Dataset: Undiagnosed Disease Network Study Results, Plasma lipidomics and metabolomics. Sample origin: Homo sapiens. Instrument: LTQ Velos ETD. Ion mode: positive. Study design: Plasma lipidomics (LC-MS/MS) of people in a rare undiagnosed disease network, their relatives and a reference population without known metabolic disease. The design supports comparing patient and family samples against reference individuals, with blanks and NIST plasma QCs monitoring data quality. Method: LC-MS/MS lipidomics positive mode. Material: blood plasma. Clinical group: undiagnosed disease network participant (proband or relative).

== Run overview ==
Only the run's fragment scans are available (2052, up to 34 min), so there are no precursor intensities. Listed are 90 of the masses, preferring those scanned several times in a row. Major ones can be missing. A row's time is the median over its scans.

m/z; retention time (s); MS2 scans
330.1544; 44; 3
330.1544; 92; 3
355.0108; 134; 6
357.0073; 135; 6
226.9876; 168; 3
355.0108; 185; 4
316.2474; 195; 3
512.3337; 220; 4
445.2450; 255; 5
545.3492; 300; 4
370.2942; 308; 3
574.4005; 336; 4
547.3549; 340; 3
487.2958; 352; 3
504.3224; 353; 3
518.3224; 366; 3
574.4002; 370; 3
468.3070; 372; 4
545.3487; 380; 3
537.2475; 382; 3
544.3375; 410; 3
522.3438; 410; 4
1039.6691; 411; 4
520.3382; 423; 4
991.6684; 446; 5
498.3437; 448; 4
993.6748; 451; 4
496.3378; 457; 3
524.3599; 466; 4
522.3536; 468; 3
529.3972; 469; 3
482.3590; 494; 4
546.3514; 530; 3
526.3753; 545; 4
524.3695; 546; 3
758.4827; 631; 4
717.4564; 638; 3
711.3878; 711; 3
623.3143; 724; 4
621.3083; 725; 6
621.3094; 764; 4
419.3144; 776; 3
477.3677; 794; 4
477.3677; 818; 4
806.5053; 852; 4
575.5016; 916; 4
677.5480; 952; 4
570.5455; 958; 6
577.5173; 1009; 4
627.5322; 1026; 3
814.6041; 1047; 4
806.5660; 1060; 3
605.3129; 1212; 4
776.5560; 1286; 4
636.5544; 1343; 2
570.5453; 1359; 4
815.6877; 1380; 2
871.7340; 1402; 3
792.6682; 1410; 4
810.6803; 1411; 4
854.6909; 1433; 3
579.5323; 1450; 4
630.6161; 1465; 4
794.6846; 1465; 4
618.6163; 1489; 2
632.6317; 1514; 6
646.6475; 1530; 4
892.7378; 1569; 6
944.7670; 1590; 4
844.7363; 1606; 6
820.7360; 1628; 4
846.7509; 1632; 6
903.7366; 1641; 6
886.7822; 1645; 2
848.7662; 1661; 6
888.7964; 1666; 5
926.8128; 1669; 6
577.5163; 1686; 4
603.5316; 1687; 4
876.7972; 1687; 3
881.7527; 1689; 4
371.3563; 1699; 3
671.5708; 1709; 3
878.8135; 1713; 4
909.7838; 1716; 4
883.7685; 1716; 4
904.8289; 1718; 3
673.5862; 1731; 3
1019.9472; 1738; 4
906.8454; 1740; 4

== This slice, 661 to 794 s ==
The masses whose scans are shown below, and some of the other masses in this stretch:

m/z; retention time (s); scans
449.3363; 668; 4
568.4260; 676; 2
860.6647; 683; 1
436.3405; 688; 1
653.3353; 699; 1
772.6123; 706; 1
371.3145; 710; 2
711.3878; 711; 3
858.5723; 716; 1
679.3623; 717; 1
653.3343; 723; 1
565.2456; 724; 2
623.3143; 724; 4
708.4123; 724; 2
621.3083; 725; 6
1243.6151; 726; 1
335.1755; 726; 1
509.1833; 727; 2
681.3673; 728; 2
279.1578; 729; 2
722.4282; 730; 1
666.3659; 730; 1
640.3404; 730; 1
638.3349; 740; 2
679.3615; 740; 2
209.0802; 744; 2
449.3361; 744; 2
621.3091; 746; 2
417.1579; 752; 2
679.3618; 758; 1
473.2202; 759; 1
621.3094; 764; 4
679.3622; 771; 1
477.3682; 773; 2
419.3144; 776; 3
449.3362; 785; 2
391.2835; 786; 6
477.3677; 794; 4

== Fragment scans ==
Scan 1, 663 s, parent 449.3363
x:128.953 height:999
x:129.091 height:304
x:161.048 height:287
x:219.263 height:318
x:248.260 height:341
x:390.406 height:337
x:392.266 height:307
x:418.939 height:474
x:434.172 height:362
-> Tentative composition C26H45N2O4+. A better scan would help confirm this.

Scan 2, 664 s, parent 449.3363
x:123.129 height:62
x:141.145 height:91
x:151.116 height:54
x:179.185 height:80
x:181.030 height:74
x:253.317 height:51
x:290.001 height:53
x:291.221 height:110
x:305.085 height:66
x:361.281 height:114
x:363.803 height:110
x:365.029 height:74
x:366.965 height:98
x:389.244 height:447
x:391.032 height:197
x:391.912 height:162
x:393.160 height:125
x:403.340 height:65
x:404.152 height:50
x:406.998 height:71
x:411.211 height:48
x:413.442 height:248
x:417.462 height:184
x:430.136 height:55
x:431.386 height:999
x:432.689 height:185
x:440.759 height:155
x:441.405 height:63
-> Tentative composition C26H45N2O4+. A better scan would help confirm this. Much of the strong signal is not assigned to this ion.

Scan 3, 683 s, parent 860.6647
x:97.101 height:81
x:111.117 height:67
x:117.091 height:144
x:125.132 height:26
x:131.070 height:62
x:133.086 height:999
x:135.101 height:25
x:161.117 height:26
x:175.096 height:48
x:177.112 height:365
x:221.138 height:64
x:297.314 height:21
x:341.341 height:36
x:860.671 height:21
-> [M+NH4]+ of C44H90O14; a weak lead is CCCCCCCCCCCCCCCCCCOCCOCCOCCOCCOCCOCCOCCOCCOCCOCCOCCOCCOCCO or something close to it. Confidence 0.54. Likely class: Organooxygen compounds.
Annotated peaks:
97.101 C7H13+
111.117 C8H15+
117.091 C6H13O2+
131.070 C6H11O3+
133.086 C6H13O3+
175.096 C8H15O4+
177.112 C8H17O4+
221.138 C10H21O5+
860.671 C44H94NO14+ precursor

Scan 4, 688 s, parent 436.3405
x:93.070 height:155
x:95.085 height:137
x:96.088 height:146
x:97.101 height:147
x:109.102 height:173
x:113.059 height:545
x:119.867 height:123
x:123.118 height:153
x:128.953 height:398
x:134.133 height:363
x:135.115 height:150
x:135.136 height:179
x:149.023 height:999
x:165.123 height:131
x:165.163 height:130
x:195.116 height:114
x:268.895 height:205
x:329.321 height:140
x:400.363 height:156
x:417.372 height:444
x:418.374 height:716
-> Ion formula C26H46NO4+; adduct and structure open.

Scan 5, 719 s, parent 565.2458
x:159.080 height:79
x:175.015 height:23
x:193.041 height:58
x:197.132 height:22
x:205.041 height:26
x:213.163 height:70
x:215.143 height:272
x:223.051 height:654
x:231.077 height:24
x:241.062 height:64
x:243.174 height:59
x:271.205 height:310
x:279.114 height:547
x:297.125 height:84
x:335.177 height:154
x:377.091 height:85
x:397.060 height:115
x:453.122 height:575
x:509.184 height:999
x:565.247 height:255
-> Tentative composition C29H43O7P2+. Confidence 0.58.
Annotated peaks:
159.080 C11H11O+
213.163 C16H21+
215.143 C15H19O+
223.051 C11H12O3P+
241.062 C11H14O4P+
243.174 C17H23O+
271.205 C19H27O+
279.114 C15H20O3P+
297.125 C15H22O4P+
335.177 C19H28O3P+
377.091 C15H23O7P2+ (loss of C14H20)
397.060 C17H19O7P2+ (loss of C12H24)
453.122 C21H27O7P2+ (loss of C8H16)
509.184 C25H35O7P2+ (loss of C4H8)
565.247 C29H43O7P2+ precursor

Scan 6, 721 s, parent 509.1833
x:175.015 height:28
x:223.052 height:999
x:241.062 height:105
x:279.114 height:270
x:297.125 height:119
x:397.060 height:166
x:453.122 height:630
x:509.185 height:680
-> Reads as metal adduct ion. Confidence 0.66.

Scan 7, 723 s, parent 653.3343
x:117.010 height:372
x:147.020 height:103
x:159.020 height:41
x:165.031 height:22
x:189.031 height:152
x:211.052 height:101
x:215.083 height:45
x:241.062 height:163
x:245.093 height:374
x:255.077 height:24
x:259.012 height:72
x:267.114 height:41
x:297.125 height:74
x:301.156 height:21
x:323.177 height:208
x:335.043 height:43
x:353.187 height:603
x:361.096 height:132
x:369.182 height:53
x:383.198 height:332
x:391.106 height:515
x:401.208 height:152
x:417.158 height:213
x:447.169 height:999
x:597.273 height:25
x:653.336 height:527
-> Tentative composition C34H55O8P2+. Confidence 0.57.
Annotated peaks:
147.020 C5H8O3P+
159.020 C6H8O3P+
189.031 C7H10O4P+
211.052 C10H12O3P+
215.083 C10H16O3P+
241.062 C11H14O4P+
245.093 C11H18O4P+
259.012 C6H13O7P2+
267.114 C14H20O3P+
297.125 C15H22O4P+
323.177 C18H28O3P+
335.043 C12H17O7P2+
353.187 C19H30O4P+
361.096 C15H23O6P2+
369.182 C19H30O5P+
383.198 C20H32O5P+
391.106 C16H25O7P2+
417.158 C19H31O6P2+
447.169 C20H33O7P2+
653.336 C34H55O8P2+ precursor

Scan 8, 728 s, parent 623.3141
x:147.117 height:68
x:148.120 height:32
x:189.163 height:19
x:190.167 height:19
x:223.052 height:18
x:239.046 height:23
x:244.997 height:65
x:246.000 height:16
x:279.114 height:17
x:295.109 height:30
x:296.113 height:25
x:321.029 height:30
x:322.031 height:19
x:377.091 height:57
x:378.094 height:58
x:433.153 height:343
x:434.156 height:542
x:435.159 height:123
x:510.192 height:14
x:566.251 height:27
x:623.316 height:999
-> Tentative composition C33H51O7P2+. What was isolated is the M+2 isotope of that ion.

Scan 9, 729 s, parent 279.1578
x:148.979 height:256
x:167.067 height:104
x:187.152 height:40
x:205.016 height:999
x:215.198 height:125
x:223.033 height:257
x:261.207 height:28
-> Ion formula C16H23O4+; adduct and structure open. A better scan would help confirm this. Much of the strong signal is not assigned to this ion.

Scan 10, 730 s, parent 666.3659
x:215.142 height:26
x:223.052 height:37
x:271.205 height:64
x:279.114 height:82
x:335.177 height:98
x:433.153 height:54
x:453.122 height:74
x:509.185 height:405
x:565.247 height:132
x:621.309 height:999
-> Losses from the precursor: C2H7N to 621.309. Formula candidates: C35H58NO7P2+, score 0.46. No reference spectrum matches.

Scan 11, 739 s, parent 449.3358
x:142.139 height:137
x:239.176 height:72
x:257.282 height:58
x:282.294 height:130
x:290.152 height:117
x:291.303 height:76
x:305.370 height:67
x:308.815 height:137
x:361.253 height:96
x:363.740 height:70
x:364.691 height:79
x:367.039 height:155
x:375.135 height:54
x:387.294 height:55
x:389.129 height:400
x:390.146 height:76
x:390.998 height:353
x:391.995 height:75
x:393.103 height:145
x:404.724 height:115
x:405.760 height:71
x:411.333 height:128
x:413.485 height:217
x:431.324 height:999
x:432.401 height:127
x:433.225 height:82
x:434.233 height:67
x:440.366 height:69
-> Tentative composition C26H45N2O4+.

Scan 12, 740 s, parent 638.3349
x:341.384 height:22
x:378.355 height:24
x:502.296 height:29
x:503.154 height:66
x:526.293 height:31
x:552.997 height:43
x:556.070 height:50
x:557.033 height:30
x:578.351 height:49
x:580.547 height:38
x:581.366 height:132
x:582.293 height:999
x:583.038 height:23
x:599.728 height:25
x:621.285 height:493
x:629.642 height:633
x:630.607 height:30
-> Tentative composition C33H54NO7P2+. Another ion of the same compound would help confirm this.

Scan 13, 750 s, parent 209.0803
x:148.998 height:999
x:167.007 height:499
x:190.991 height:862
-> Tentative composition C11H13O4+. A better scan would help confirm this. Much of the strong signal is not assigned to this ion.

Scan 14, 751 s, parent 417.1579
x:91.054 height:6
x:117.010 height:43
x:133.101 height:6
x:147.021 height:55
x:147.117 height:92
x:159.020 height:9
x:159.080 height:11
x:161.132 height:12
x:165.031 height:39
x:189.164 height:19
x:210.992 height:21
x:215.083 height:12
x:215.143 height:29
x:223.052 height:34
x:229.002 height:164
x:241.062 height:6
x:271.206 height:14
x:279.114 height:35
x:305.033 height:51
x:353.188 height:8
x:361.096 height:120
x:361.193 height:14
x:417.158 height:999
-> Ion C19H31O6P2+, likely [M+H]+ of C19H30O6P2; structure open. Confidence 0.81.
Annotated peaks:
147.021 C5H8O3P+
147.117 C11H15+
159.020 C6H8O3P+
159.080 C11H11O+
161.132 C12H17+
189.164 C14H21+
210.992 C5H9O5P2+
215.083 C10H16O3P+
215.143 C15H19O+
223.052 C11H12O3P+ (loss of C8H19O3P)
229.002 C5H11O6P2+ (loss of C14H20)
279.114 C15H20O3P+ (loss of C4H11O3P)
305.033 C11H15O6P2+ (loss of C8H16)
361.096 C15H23O6P2+ (loss of C4H8)
417.158 C19H31O6P2+ precursor
Possible structures for C19H30O6P2 [M+H]+ (probability):
CC(C)(C)c1ccc(OP2OCC3(COP(O)OC3)CO2)c(C(C)(C)C)c1: 51%
other: 49%

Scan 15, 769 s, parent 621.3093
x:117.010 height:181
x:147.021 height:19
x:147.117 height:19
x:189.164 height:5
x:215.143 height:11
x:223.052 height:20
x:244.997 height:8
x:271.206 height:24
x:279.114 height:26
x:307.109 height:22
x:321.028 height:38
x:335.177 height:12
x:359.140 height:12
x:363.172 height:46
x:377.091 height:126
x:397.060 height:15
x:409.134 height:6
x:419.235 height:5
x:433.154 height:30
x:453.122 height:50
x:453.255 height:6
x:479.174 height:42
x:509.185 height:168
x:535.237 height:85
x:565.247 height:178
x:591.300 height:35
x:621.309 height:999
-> Ion C33H51O7P2+, likely [M+H]+ of C33H50O7P2; structure open. A better scan would help confirm this. Confidence 0.86.
Annotated peaks:
147.021 C5H8O3P+
147.117 C11H15+
215.143 C15H19O+
223.052 C11H12O3P+
244.997 C5H11O7P2+
271.206 C19H27O+
279.114 C15H20O3P+
307.109 C16H20O4P+
321.028 C11H15O7P2+
335.177 C19H28O3P+
359.140 C20H24O4P+
363.172 C20H28O4P+
377.091 C15H23O7P2+
397.060 C17H19O7P2+
433.154 C19H31O7P2+ (loss of C14H20)
453.122 C21H27O7P2+ (loss of C12H24)
479.174 C24H33O6P2+ (loss of C9H18O)
509.185 C25H35O7P2+ (loss of C8H16)
535.237 C28H41O6P2+ (loss of C5H10O)
565.247 C29H43O7P2+ (loss of C4H8)
591.300 C32H49O6P2+ (loss of CH2O)
621.309 C33H51O7P2+ precursor
Possible structures for C33H50O7P2 [M+H]+ (probability):
CC(C)(C)c1ccc(OP2OCC3(CO2)COP(=O)(Oc2ccc(C(C)(C)C)cc2C(C)(C)C)OC3)c(C(C)(C)C)c1: 29%
CC(C)(C)c1ccc(OP2(=O)OCC3(CO2)COP(=O)(c2ccc(C(C)(C)C)cc2C(C)(C)C)OC3)c(C(C)(C)C)c1 (in silico): 3%
other: 68%

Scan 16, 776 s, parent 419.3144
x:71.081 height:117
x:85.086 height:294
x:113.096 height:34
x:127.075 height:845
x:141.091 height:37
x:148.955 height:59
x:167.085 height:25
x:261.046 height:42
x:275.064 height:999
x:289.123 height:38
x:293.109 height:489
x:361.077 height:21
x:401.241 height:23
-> Ion formula C26H43O4+; adduct and structure open. A better scan would help confirm this. Much of the strong signal is not assigned to this ion.

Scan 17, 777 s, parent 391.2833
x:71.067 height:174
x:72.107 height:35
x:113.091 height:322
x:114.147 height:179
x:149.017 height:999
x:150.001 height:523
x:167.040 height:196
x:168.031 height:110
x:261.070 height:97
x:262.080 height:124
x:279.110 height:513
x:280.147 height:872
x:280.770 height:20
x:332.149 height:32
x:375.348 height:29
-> Tentative composition C24H39O4+. A better scan would help confirm this. Much of the strong signal is not assigned to this ion.

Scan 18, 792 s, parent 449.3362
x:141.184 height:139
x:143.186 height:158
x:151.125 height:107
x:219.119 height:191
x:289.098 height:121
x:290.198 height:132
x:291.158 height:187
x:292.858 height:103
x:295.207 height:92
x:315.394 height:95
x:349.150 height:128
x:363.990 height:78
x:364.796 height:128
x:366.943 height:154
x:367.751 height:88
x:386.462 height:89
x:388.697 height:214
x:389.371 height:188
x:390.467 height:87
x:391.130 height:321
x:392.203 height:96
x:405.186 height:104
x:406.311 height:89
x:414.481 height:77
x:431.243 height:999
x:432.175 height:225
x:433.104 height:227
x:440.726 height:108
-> Tentative composition C26H45N2O4+. A better scan would help confirm this. Much of the strong signal is not assigned to this ion.

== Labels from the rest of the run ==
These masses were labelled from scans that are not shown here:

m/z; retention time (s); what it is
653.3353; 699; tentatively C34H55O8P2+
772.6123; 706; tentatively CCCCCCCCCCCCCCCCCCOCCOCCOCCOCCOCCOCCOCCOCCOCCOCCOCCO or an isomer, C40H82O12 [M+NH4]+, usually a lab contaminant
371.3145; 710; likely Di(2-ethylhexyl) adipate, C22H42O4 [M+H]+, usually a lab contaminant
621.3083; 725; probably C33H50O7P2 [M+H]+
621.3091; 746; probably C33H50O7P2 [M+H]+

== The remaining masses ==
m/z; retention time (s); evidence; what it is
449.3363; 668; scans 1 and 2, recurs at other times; tentatively C26H45N2O4+ (perhaps background, or a peak's tail)
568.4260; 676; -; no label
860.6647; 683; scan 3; tentatively CCCCCCCCCCCCCCCCCCOCCOCCOCCOCCOCCOCCOCCOCCOCCOCCOCCOCCOCCO or an isomer, C44H90O14 [M+NH4]+, usually a lab contaminant
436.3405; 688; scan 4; probably C26H46NO4+
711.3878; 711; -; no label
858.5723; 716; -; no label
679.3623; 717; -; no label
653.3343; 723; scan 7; tentatively C34H55O8P2+
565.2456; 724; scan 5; tentatively C29H43O7P2+
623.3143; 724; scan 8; perhaps an isotope peak of C33H51O7P2+
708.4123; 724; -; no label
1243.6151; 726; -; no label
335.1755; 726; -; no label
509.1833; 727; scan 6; probably a metal adduct ion
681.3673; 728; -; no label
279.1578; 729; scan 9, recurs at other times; probably C16H23O4+ (the spectrum may be mixed) (perhaps background, or a peak's tail)
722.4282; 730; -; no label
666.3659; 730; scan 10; no label
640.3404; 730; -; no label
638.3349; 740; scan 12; tentatively C33H54NO7P2+
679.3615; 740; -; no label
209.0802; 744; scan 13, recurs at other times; tentatively C11H13O4+ (the spectrum may be mixed) (perhaps background, or a peak's tail)
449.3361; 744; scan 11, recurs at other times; tentatively C26H45N2O4+ (perhaps background, or a peak's tail)
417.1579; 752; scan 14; probably C19H30O6P2 [M+H]+
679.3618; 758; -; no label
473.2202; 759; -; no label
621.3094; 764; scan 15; probably C33H50O7P2 [M+H]+
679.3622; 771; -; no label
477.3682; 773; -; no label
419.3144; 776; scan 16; probably C26H43O4+ (the spectrum may be mixed)
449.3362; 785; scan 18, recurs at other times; tentatively C26H45N2O4+ (the spectrum may be mixed) (perhaps background, or a peak's tail)
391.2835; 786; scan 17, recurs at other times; tentatively C24H39O4+ (the spectrum may be mixed) (perhaps background, or a peak's tail)
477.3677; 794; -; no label